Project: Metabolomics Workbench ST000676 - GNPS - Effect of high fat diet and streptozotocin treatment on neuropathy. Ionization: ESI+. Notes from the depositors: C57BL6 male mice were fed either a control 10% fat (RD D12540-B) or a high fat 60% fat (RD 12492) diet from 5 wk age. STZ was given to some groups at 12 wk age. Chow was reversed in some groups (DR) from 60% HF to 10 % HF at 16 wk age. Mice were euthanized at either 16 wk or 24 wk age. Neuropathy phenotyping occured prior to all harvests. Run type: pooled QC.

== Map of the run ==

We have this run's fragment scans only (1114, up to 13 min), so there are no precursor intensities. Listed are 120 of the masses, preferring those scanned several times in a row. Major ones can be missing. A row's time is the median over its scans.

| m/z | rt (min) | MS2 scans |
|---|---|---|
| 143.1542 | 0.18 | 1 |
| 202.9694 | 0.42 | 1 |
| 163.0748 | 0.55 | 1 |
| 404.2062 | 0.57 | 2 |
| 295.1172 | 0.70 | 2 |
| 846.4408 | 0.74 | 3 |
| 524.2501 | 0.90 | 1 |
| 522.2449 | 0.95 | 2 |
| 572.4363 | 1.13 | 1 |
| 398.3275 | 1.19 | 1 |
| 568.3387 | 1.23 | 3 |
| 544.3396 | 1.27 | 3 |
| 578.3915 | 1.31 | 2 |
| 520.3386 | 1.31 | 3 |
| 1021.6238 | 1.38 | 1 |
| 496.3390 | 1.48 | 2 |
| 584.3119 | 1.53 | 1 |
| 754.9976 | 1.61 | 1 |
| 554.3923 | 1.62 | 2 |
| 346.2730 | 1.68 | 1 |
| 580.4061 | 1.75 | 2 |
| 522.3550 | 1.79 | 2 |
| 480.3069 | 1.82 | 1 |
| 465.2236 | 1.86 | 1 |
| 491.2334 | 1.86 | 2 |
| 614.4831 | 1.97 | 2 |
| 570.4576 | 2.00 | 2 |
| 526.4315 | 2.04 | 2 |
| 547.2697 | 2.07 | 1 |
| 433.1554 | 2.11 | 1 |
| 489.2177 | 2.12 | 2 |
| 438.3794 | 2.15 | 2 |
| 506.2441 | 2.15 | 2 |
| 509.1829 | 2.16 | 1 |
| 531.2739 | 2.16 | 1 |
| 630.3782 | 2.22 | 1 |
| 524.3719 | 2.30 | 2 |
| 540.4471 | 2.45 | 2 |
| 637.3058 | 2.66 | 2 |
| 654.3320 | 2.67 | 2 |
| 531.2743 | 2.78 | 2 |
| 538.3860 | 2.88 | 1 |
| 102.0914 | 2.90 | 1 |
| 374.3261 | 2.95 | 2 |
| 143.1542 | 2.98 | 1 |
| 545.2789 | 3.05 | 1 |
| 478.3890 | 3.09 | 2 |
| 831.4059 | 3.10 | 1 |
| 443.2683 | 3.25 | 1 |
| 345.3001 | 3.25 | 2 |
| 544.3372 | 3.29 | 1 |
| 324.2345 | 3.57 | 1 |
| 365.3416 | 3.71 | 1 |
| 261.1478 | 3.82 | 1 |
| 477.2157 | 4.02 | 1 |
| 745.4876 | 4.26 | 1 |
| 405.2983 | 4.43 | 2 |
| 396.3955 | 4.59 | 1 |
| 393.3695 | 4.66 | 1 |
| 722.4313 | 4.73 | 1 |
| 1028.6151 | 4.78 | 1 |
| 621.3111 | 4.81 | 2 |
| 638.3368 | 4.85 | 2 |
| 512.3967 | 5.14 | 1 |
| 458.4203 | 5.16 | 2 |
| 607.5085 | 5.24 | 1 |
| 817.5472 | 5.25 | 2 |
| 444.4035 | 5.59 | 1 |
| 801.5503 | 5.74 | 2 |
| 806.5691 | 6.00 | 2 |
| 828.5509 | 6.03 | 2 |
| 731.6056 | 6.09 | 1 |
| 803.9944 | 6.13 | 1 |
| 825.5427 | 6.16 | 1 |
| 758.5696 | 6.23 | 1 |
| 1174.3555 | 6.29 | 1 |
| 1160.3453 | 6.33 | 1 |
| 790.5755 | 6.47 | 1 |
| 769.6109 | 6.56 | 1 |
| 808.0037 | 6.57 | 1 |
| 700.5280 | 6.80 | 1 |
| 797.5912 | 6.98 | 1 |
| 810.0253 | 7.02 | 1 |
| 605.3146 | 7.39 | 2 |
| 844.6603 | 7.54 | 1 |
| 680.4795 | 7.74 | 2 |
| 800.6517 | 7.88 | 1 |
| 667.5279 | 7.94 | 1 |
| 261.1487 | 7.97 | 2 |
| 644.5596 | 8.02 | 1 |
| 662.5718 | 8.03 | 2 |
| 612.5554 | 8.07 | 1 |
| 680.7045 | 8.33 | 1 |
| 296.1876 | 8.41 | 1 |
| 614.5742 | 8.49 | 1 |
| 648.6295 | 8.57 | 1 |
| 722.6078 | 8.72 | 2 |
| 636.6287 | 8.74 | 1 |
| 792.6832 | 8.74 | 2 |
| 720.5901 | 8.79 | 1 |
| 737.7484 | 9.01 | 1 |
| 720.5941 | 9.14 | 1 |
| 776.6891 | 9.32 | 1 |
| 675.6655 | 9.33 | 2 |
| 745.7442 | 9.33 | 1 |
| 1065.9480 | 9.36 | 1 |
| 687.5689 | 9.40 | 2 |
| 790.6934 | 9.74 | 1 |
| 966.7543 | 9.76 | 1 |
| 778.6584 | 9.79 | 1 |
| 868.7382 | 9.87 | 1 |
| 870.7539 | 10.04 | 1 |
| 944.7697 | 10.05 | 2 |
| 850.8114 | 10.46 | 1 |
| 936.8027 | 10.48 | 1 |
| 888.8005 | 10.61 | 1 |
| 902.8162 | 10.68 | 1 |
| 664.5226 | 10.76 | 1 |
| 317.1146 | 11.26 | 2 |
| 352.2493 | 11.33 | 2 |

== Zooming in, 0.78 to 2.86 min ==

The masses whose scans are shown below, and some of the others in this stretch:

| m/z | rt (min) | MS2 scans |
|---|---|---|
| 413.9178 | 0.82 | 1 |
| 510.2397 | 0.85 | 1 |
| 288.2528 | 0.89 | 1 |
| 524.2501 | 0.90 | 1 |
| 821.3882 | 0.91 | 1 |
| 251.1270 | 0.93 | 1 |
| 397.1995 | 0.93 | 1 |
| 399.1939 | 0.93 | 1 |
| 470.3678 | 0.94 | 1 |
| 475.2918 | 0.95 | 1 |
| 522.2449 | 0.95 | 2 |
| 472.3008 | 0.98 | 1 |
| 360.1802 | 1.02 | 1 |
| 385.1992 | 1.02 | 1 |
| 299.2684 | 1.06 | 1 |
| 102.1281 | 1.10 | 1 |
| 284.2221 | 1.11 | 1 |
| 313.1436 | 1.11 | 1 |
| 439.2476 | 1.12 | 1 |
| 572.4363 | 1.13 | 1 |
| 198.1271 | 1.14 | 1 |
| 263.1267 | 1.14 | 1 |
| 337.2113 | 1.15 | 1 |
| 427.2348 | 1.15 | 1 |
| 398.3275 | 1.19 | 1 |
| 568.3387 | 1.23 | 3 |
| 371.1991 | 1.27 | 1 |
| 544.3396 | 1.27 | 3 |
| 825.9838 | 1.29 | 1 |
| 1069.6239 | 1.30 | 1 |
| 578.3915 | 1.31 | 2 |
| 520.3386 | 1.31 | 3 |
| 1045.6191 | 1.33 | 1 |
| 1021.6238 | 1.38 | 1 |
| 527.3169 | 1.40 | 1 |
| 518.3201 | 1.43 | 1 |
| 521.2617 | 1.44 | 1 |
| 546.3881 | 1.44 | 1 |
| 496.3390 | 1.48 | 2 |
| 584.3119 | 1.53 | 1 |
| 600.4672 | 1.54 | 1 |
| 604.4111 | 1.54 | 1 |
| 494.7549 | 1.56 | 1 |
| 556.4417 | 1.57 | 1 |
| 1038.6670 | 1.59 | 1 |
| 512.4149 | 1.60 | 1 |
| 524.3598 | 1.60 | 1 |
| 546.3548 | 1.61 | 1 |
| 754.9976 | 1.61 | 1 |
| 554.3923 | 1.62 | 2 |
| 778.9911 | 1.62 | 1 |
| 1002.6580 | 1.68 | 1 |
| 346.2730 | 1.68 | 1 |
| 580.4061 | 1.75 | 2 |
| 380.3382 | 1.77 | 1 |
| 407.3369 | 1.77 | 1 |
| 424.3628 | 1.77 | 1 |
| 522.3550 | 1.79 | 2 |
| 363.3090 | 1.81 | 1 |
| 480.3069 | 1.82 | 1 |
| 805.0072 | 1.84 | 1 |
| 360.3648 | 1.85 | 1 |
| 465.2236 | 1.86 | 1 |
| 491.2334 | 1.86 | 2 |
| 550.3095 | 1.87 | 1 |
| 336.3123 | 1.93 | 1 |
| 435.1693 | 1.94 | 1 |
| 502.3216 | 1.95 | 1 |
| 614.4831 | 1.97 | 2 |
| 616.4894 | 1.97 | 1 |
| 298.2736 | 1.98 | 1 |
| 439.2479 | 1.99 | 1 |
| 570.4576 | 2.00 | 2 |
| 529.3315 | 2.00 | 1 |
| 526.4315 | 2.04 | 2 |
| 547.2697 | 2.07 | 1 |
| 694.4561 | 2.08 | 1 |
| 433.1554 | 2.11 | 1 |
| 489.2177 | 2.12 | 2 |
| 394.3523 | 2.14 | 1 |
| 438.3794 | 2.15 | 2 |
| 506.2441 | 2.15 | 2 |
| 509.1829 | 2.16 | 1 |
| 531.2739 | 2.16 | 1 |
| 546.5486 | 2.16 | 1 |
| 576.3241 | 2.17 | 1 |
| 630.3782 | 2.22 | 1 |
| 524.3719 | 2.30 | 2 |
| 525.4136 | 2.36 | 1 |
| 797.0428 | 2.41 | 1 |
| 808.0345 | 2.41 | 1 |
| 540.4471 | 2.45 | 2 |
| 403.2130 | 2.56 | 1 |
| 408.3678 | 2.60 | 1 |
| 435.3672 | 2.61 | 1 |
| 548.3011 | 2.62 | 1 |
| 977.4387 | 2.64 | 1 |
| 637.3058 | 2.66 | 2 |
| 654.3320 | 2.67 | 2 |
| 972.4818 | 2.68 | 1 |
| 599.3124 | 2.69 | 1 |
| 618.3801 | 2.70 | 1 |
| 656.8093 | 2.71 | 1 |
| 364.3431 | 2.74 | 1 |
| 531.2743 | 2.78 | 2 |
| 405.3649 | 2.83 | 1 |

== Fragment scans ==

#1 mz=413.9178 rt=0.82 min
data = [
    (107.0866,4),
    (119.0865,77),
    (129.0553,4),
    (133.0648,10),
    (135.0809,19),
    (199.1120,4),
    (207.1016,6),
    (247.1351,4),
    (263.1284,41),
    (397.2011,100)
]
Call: Low-mass fragments fit 135.0809 C9H11O+, 119.0865 C9H11+. No confident formula. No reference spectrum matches.

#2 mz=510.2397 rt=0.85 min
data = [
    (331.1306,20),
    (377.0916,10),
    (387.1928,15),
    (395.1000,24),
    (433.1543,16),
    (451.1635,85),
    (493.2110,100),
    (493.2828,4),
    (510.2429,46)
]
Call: Tentative formulas, best first: C31H32N3O4+ 0.25. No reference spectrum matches.

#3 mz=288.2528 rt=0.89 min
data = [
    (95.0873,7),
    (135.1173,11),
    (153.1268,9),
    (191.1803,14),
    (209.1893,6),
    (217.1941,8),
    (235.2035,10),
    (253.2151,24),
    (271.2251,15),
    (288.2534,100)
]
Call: Mass differences fit NH3 to 271.2251, H2O + NH3 to 253.2151. Tentatively Lauryl diethanolamide, CCCCCCCCCCCC(=O)N(CCO)CCO or a related isomer (C16H33NO3, [M+H]+). Class: Fatty Acyls.

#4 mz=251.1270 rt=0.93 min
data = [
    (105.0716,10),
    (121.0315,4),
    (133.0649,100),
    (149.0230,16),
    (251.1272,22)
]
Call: Fragment formulas: 149.0230 C8H5O3+, 133.0649 C9H9O+. C14H19O4+; most likely C14H18O4 as [M+H]+. No structure assigned. Class: Benzene and substituted derivatives.

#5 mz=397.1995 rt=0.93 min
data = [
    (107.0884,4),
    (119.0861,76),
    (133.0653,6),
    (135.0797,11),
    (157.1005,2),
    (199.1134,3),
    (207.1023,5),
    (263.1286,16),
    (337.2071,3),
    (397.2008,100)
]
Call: Ion formula C24H29O5+; adduct and structure open.
Candidates for C24H30O6 [M+H-H2O]+, with the chance of each:
  Dimethyldibenzylidene sorbitol, Cc1ccc(C2OC3COC(c4ccc(C)c(C)c4)OC3C(C(O)CO)O2)cc1C (0.21)
  Cc1ccc(C)c(C2OC3COC(c4cc(C)ccc4C)OC3C(C(O)CO)O2)c1 (0.04)
  something else (0.75)

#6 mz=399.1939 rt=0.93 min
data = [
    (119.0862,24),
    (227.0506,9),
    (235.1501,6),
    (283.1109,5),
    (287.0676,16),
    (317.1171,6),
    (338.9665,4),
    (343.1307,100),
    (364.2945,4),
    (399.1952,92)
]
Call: Mass differences fit C4H8 to 343.1307. Low-mass fragments fit 119.0862 C9H11+. No confident formula. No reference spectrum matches.

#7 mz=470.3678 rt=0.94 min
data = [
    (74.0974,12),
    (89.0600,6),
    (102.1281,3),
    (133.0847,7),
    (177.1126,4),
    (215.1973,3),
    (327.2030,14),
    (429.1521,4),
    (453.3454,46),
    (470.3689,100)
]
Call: Tentative composition C23H52NO8+.

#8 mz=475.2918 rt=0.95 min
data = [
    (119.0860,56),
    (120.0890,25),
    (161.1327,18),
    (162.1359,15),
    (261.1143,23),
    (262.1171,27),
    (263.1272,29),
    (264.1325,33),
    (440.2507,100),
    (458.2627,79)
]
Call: Low-mass fragments fit 161.1327 C12H17+, 119.0860 C9H11+. Tentative formulas, best first: C23H40N4NaO5+ 0.14. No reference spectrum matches.

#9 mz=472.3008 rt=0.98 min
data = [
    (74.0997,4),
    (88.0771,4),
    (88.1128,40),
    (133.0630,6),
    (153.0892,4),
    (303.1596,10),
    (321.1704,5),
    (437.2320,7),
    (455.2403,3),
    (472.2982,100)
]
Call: Low-mass fragments fit 88.1128 C5H14N+. No confident formula. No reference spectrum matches.

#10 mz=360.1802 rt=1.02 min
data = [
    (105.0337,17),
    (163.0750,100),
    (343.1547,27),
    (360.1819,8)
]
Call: Mass differences fit NH3 to 343.1547. Tentatively Di(propylene glycol) dibenzoate, CC(COCC(C)OC(=O)c1ccccc1)OC(=O)c1ccccc1 or a related isomer (C20H22O5, [M+NH4]+).
Candidates for C20H22O5 [M+NH4]+, with the chance of each:
  Di(propylene glycol) dibenzoate, CC(COCC(C)OC(=O)c1ccccc1)OC(=O)c1ccccc1 (0.40)
  3-(3-benzoyloxypropoxy)propyl benzoate, O=C(OCCCOCCCOC(=O)c1ccccc1)c1ccccc1 (0.08)
  2-(2-benzoyloxypropoxy)propyl benzoate, CC(COC(=O)c1ccccc1)OCC(C)OC(=O)c1ccccc1 (0.04)
  2-(1-benzoyloxypropan-2-yloxy)propyl benzoate, CC(COC(=O)c1ccccc1)OC(C)COC(=O)c1ccccc1 (0.03)
  something else (0.45)

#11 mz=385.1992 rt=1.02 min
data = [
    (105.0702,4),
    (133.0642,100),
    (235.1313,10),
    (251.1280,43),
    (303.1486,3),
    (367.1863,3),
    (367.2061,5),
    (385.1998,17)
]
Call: Peaks explained: 251.1280 C14H19O4+, 235.1313 C14H19O3+, 133.0642 C9H9O+, 105.0702 C8H9+. C23H29O5+; most likely C23H28O5 as [M+H]+. No structure assigned.

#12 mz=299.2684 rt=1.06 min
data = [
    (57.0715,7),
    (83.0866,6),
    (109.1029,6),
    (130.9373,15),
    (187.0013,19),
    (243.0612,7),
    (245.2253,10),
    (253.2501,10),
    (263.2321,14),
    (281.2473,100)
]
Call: Low-mass fragments fit 83.0866 C6H11+. No confident formula. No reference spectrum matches.

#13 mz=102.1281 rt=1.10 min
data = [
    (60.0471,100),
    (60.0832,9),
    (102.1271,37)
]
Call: Tentative composition C6H16N+.

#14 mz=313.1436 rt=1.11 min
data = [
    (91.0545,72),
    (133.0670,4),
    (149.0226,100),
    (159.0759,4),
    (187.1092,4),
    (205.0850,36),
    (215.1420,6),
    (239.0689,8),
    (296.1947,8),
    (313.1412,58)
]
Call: [M+H]+ of C19H20O4; probably Benzyl butyl phthalate, CCCCOC(=O)c1ccccc1C(=O)OCc1ccccc1 or a near isomer. Class: Benzene and substituted derivatives.
Candidates for C19H20O4 [M+H]+, with the chance of each:
  Benzyl butyl phthalate, CCCCOC(=O)c1ccccc1C(=O)OCc1ccccc1 (0.44)
  something else (0.56)

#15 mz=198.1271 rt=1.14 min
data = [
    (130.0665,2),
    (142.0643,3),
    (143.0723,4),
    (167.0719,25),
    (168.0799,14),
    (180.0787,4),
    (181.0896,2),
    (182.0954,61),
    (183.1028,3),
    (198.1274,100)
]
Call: C14H16N+; most likely C14H15N as [M+H]+. No structure assigned.

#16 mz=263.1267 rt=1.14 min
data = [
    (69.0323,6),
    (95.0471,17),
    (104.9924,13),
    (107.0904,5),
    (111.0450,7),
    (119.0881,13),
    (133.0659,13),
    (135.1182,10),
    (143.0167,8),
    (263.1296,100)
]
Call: Tentative composition C15H19O4+.

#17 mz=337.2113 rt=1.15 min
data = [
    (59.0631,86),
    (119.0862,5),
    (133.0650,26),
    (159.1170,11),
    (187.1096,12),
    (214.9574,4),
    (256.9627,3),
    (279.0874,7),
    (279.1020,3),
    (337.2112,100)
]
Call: Low-mass fragments fit 159.1170 C12H15+, 119.0862 C9H11+. No confident formula. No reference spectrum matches.

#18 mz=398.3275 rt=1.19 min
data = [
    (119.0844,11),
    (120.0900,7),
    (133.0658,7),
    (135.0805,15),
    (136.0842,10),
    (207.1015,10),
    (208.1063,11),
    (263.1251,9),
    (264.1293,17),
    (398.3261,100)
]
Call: Peaks explained: 207.1015 C12H15O3+, 135.0805 C9H11O+, 133.0658 C9H9O+. Tentative composition C23H44NO4+.

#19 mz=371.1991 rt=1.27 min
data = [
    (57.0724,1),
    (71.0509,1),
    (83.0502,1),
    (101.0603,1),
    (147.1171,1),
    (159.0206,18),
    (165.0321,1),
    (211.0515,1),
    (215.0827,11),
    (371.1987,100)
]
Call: Reads as metal adduct ion.

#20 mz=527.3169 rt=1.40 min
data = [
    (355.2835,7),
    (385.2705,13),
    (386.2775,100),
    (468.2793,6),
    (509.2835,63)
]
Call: Tentative formulas, best first: C23H47N2O11+ 0.09. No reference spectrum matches.

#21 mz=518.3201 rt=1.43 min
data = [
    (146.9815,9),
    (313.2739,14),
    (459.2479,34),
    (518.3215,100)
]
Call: Mass differences fit C3H9N to 459.2479. Fragments: 459.2479 C21H41NaO7P+, 313.2739 C19H37O3+. A weak lead: LPC 16:0, C24H50NO7P, [M+Na]+.

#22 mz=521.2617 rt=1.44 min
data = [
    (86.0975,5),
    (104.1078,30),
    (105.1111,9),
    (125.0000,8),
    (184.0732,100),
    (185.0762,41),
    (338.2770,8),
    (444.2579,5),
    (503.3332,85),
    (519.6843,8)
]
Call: Low-mass fragments fit 104.1078 C5H14NO+, 86.0975 C5H12N+. Often a marker: 104.1078 (choline); isomers are possible. No confident formula. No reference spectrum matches.

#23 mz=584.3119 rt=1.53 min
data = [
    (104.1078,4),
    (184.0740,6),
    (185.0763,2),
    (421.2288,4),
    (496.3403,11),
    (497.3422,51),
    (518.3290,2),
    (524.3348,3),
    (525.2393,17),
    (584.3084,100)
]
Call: Mass differences fit C3H9N to 525.2393. Low-mass fragments fit 104.1078 C5H14NO+. No confident formula. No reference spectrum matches.

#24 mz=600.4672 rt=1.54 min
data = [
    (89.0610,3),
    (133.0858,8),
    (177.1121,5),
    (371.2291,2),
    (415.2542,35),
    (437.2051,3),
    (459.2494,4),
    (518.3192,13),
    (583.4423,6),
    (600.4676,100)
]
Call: Mass differences fit NH3 to 583.4423. Tentatively Polidocanol, CCCCCCCCCCCCOCCOCCOCCOCCOCCOCCOCCOCCOCCO or a related isomer (C30H62O10, [M+NH4]+).

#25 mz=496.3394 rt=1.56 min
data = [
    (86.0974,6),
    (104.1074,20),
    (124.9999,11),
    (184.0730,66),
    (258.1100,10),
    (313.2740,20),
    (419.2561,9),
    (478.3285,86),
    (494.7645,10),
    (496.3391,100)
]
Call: Elutes with scan 21, and together they fit one molecule, C24H50NO7P, as [M+Na]+ there and [M+H]+ here. Level 3: LPC 16:0 | C24H50NO7P | [M+H]+.

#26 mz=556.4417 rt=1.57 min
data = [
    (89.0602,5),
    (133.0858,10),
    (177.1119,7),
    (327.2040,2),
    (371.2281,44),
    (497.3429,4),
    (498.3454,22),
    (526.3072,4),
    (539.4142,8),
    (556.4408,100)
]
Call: Mass differences fit NH3 to 539.4142. Assigned product ions: 539.4142 C28H59O9+, 371.2281 C16H35O9+, 133.0858 C6H13O3+. Tentatively Octaethylene glycol monododecyl ether, CCCCCCCCCCCCOCCOCCOCCOCCOCCOCCOCCOCCO or a related isomer (C28H58O9, [M+NH4]+). Class: Organooxygen compounds.

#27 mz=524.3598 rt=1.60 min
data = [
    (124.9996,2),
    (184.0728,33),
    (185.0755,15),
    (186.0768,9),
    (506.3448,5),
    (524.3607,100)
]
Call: Tentative composition C26H53NO7P+. What was isolated is the M+2 isotope of that ion.

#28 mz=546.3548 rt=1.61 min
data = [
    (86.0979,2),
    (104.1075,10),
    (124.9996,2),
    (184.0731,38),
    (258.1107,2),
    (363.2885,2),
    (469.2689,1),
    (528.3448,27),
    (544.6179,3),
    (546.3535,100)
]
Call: Fragments are those of a lysophosphatidylcholine. Mass fits LPC 20:3, C28H52NO7P, as [M+H]+. Double-bond position and branching are not determined.

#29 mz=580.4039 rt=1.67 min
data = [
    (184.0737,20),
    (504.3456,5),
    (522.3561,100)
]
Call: Tentative composition C27H59NNaO10+. Another ion of the same compound would help confirm this.

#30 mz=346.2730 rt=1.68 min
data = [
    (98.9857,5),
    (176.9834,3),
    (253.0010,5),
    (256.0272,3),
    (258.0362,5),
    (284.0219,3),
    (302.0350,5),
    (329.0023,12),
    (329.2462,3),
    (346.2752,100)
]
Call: Mass differences fit NH3 to 329.2462. Tentative composition C22H36NO2+.

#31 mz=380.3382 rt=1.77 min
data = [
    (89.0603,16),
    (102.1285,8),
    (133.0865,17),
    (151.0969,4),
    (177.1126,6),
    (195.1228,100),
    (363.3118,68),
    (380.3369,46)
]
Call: Mass differences fit NH3 to 363.3118. Fragments: 363.3118 C20H43O5+, 195.1228 C8H19O5+, 151.0969 C6H15O4+. [M+NH4]+ of C20H42O5; probably 3,6,9,12-Tetraoxatetracosan-1-ol, CCCCCCCCCCCCOCCOCCOCCOCCO or a near isomer.

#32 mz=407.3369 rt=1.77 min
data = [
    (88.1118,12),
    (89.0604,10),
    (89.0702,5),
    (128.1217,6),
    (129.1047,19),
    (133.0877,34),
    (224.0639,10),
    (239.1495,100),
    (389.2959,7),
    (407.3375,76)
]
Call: Tentative composition C22H47O6+. Another ion of the same compound would help confirm this.

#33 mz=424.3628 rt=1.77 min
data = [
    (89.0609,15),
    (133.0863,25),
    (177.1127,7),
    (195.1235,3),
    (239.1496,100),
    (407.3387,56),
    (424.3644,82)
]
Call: [M+NH4]+ of C22H46O6; probably Laureth-5, CCCCCCCCCCCCOCCOCCOCCOCCOCCO or a near isomer. Class: Organooxygen compounds.

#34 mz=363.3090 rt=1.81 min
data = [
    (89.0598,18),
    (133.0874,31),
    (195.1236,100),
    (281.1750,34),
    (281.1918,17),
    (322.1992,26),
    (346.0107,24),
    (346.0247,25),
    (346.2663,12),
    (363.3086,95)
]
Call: Elutes with scan 31, and the two masses fit one molecule, C20H42O5, as [M+NH4]+ there and [M+H]+ here. The ion is then C20H43O5+.

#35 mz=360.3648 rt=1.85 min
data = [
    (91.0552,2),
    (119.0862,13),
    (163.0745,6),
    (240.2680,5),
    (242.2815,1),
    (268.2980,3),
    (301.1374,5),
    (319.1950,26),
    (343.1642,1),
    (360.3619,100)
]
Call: Assigned ions: 240.2680 C16H34N+, 119.0862 C9H11+. Tentative composition C25H46N+.

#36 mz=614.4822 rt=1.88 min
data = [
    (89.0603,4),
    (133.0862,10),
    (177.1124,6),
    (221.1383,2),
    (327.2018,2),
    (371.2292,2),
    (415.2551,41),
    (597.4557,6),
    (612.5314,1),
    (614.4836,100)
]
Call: Mass differences fit NH3 to 597.4557. C31H68NO10+; most likely C31H64O10 as [M+NH4]+. No structure assigned.
Candidates for C31H64O10 [M+NH4]+, with the chance of each:
  CCCCCCCCCCCCCOCCOCCOCCOCCOCCOCCOCCOCCOCCO (0.05)
  CCCCCCCC(CCCCC)OCCOCCOCCOCCOCCOCCOCCOCCOCCO (0.05)
  CCCCCCCCCCCC(C)OCCOCCOCCOCCOCCOCCOCCOCCOCCO (in silico) (0.03)
  something else (0.87)

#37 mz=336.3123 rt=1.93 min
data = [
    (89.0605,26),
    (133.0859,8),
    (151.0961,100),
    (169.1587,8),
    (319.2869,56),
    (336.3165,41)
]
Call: Mass differences fit NH3 to 319.2869. [M+NH4]+ of C18H38O4; probably Triethylene Glycol Monododecyl Ether, CCCCCCCCCCCCOCCOCCOCCO or a near isomer. Class: Organooxygen compounds.

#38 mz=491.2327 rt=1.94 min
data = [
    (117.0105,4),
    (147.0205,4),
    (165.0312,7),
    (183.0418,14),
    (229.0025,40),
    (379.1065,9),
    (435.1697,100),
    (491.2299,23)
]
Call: Mass differences fit C4H8 to 435.1697. Tentative composition C23H41O7P2+. Class: Benzene and substituted derivatives.

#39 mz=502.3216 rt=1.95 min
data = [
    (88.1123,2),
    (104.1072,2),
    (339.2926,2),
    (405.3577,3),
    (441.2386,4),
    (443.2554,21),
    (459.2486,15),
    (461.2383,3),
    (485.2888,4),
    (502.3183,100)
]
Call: Low-mass fragments fit 104.1072 C5H14NO+, 88.1123 C5H14N+. No confident formula. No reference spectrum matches.

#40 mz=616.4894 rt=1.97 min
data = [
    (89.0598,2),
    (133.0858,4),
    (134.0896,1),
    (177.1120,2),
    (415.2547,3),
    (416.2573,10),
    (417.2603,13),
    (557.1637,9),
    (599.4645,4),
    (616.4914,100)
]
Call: Mass differences fit NH3 to 599.4645. Low-mass fragments fit 89.0598 C4H9O2+. No confident formula. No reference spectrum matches.

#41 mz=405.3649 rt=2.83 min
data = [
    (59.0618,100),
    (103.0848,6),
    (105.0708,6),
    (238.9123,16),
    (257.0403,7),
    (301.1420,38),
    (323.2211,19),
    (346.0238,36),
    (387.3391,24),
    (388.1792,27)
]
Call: Low-mass fragments fit 105.0708 C8H9+. No confident formula. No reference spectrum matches.

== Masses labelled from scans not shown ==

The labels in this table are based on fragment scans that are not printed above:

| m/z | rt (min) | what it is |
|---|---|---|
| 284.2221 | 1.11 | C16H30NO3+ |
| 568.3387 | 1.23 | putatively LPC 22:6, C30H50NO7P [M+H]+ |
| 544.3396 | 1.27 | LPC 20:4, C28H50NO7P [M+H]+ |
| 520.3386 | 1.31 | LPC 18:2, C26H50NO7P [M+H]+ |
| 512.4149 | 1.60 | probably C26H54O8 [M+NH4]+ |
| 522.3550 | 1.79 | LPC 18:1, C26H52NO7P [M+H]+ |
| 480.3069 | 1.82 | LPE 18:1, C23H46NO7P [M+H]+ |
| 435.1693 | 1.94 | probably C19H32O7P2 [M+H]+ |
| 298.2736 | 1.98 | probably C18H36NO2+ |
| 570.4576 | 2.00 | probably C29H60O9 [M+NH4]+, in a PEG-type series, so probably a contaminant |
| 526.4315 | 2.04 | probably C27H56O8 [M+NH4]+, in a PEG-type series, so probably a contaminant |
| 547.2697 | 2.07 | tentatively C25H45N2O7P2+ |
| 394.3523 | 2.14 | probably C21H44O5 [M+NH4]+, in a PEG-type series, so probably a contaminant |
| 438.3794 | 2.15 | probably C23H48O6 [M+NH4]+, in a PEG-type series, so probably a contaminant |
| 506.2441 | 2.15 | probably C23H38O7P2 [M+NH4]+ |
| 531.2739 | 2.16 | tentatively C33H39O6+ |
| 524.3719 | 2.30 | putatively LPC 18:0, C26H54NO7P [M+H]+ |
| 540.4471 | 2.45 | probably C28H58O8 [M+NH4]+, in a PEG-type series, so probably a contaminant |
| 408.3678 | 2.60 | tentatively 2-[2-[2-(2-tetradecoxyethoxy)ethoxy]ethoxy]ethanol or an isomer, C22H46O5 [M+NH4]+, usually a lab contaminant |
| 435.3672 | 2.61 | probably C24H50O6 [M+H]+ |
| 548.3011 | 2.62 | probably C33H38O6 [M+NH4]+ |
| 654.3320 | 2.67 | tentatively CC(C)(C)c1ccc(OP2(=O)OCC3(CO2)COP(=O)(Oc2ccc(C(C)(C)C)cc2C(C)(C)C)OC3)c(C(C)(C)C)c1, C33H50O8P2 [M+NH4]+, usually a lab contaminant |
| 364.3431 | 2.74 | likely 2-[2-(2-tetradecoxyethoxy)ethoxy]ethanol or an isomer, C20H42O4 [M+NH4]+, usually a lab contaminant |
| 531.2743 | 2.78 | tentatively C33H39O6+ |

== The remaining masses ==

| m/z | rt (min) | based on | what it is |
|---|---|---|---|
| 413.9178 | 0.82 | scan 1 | no label |
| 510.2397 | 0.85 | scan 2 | no label |
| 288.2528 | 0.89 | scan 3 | tentatively Lauryl diethanolamide or an isomer, C16H33NO3 [M+H]+, usually a lab contaminant |
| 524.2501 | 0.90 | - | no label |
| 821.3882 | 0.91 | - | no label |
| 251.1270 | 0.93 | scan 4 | probably C14H18O4 [M+H]+ |
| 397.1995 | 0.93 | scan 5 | C24H29O5+ |
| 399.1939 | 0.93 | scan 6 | no label |
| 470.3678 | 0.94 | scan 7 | tentatively C23H52NO8+ |
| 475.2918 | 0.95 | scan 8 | no label |
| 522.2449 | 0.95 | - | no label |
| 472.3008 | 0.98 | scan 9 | no label |
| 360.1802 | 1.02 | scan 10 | tentatively Di(propylene glycol) dibenzoate or an isomer, C20H22O5 [M+NH4]+, usually a lab contaminant |
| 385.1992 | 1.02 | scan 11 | probably C23H28O5 [M+H]+ |
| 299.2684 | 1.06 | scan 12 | no label |
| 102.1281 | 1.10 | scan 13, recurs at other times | tentatively C6H16N+ (perhaps background, or a peak's tail) |
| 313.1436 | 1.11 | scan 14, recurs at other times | likely Benzyl butyl phthalate or an isomer, C19H20O4 [M+H]+, usually a lab contaminant (perhaps background, or a peak's tail) |
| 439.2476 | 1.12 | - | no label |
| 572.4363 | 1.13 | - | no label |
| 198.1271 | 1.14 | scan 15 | probably C14H15N [M+H]+ |
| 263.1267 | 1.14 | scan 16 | tentatively C15H19O4+ |
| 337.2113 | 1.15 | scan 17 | no label |
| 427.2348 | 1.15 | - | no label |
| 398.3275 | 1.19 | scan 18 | tentatively C23H44NO4+ |
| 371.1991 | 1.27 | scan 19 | probably a metal adduct ion |
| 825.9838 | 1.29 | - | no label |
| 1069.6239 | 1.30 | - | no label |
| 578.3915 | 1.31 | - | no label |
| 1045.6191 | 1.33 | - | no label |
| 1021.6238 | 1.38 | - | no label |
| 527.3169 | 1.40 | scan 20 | no label |
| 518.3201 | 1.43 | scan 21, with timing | probably [M+Na]+ of the molecule that gives 496.3390 (LPC 16:0) |
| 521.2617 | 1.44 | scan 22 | no label |
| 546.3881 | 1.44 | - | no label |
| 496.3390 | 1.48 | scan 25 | LPC 16:0, C24H50NO7P [M+H]+ |
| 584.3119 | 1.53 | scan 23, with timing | probably [M+K]+ of the molecule that gives 546.3548 (LPC 20:3) |
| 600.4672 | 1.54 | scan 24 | tentatively Polidocanol or an isomer, C30H62O10 [M+NH4]+, usually a lab contaminant |
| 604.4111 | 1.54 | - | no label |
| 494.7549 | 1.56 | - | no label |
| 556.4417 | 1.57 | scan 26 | tentatively Octaethylene glycol monododecyl ether or an isomer, C28H58O9 [M+NH4]+, usually a lab contaminant |
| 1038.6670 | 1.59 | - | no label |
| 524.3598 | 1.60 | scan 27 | perhaps an isotope peak of C26H53NO7P+ |
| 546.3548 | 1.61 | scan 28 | LPC 20:3, C28H52NO7P [M+H]+ |
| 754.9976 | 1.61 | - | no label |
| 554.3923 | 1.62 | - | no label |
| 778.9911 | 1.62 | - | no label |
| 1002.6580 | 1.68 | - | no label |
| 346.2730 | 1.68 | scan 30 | tentatively C22H36NO2+ |
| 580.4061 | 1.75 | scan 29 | tentatively C27H59NNaO10+ |
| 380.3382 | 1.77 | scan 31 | likely 3,6,9,12-Tetraoxatetracosan-1-ol or an isomer, C20H42O5 [M+NH4]+, usually a lab contaminant |
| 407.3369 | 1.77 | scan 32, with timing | probably [M+H]+ of the molecule that gives 424.3628 (likely Laureth-5 or an isomer), usually a lab contaminant |
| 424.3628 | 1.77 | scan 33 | likely Laureth-5 or an isomer, C22H46O6 [M+NH4]+, usually a lab contaminant |
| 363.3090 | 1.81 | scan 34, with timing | probably [M+H]+ of the molecule that gives 380.3382 (likely 3,6,9,12-Tetraoxatetracosan-1-ol or an isomer), usually a lab contaminant |
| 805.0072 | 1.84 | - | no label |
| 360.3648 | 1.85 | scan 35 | tentatively C25H46N+ |
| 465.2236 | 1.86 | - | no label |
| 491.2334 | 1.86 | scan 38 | tentatively C23H41O7P2+ |
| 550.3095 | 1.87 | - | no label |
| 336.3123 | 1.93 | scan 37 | likely Triethylene Glycol Monododecyl Ether or an isomer, C18H38O4 [M+NH4]+, usually a lab contaminant |
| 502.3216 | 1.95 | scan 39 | no label |
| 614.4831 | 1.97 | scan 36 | probably C31H64O10 [M+NH4]+, in a PEG-type series, so probably a contaminant |
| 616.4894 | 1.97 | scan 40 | no label |
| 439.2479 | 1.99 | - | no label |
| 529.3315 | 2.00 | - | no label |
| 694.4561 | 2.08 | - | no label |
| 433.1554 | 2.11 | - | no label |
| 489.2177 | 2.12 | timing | probably [M+H]+ of the molecule that gives 506.2441 (C23H38O7P2) |
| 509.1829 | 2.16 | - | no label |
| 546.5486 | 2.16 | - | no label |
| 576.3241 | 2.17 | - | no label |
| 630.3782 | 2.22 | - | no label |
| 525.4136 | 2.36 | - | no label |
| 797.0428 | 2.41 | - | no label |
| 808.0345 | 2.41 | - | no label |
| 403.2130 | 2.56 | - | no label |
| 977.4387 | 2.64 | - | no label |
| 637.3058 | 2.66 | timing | probably [M+H]+ of the molecule that gives 654.3320 (C33H50O8P2), usually a lab contaminant |
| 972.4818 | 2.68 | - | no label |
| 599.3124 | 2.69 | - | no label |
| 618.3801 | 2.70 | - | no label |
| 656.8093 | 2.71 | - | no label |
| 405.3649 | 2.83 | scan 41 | no label |

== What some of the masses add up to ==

- At 1.48 min, 2 masses probably come from one molecule, LPC 16:0 (C24H50NO7P): 496.3390 [M+H]+ and 518.3201 [M+Na]+.
- At 1.61 min, 2 masses probably come from one molecule, LPC 20:3 (C28H52NO7P): 546.3548 [M+H]+ and 584.3119 [M+K]+.
- At 1.77 min, 2 masses probably come from one molecule, likely 3,6,9,12-Tetraoxatetracosan-1-ol or an isomer (C20H42O5), usually a lab contaminant: 380.3382 [M+NH4]+ and 363.3090 [M+H]+.
- At 1.77 min, 2 masses probably come from one molecule, likely Laureth-5 or an isomer (C22H46O6), usually a lab contaminant: 424.3628 [M+NH4]+ and 407.3369 [M+H]+.
- At 2.15 min, 2 masses probably come from one molecule, C23H38O7P2: 506.2441 [M+NH4]+ and 489.2177 [M+H]+.
- At 2.67 min, 2 masses probably come from one molecule, tentatively CC(C)(C)c1ccc(OP2(=O)OCC3(CO2)COP(=O)(Oc2ccc(C(C)(C)C)cc2C(C)(C)C)OC3)c(C(C)(C)C)c1 (C33H50O8P2), usually a lab contaminant: 654.3320 [M+NH4]+ and 637.3058 [M+H]+.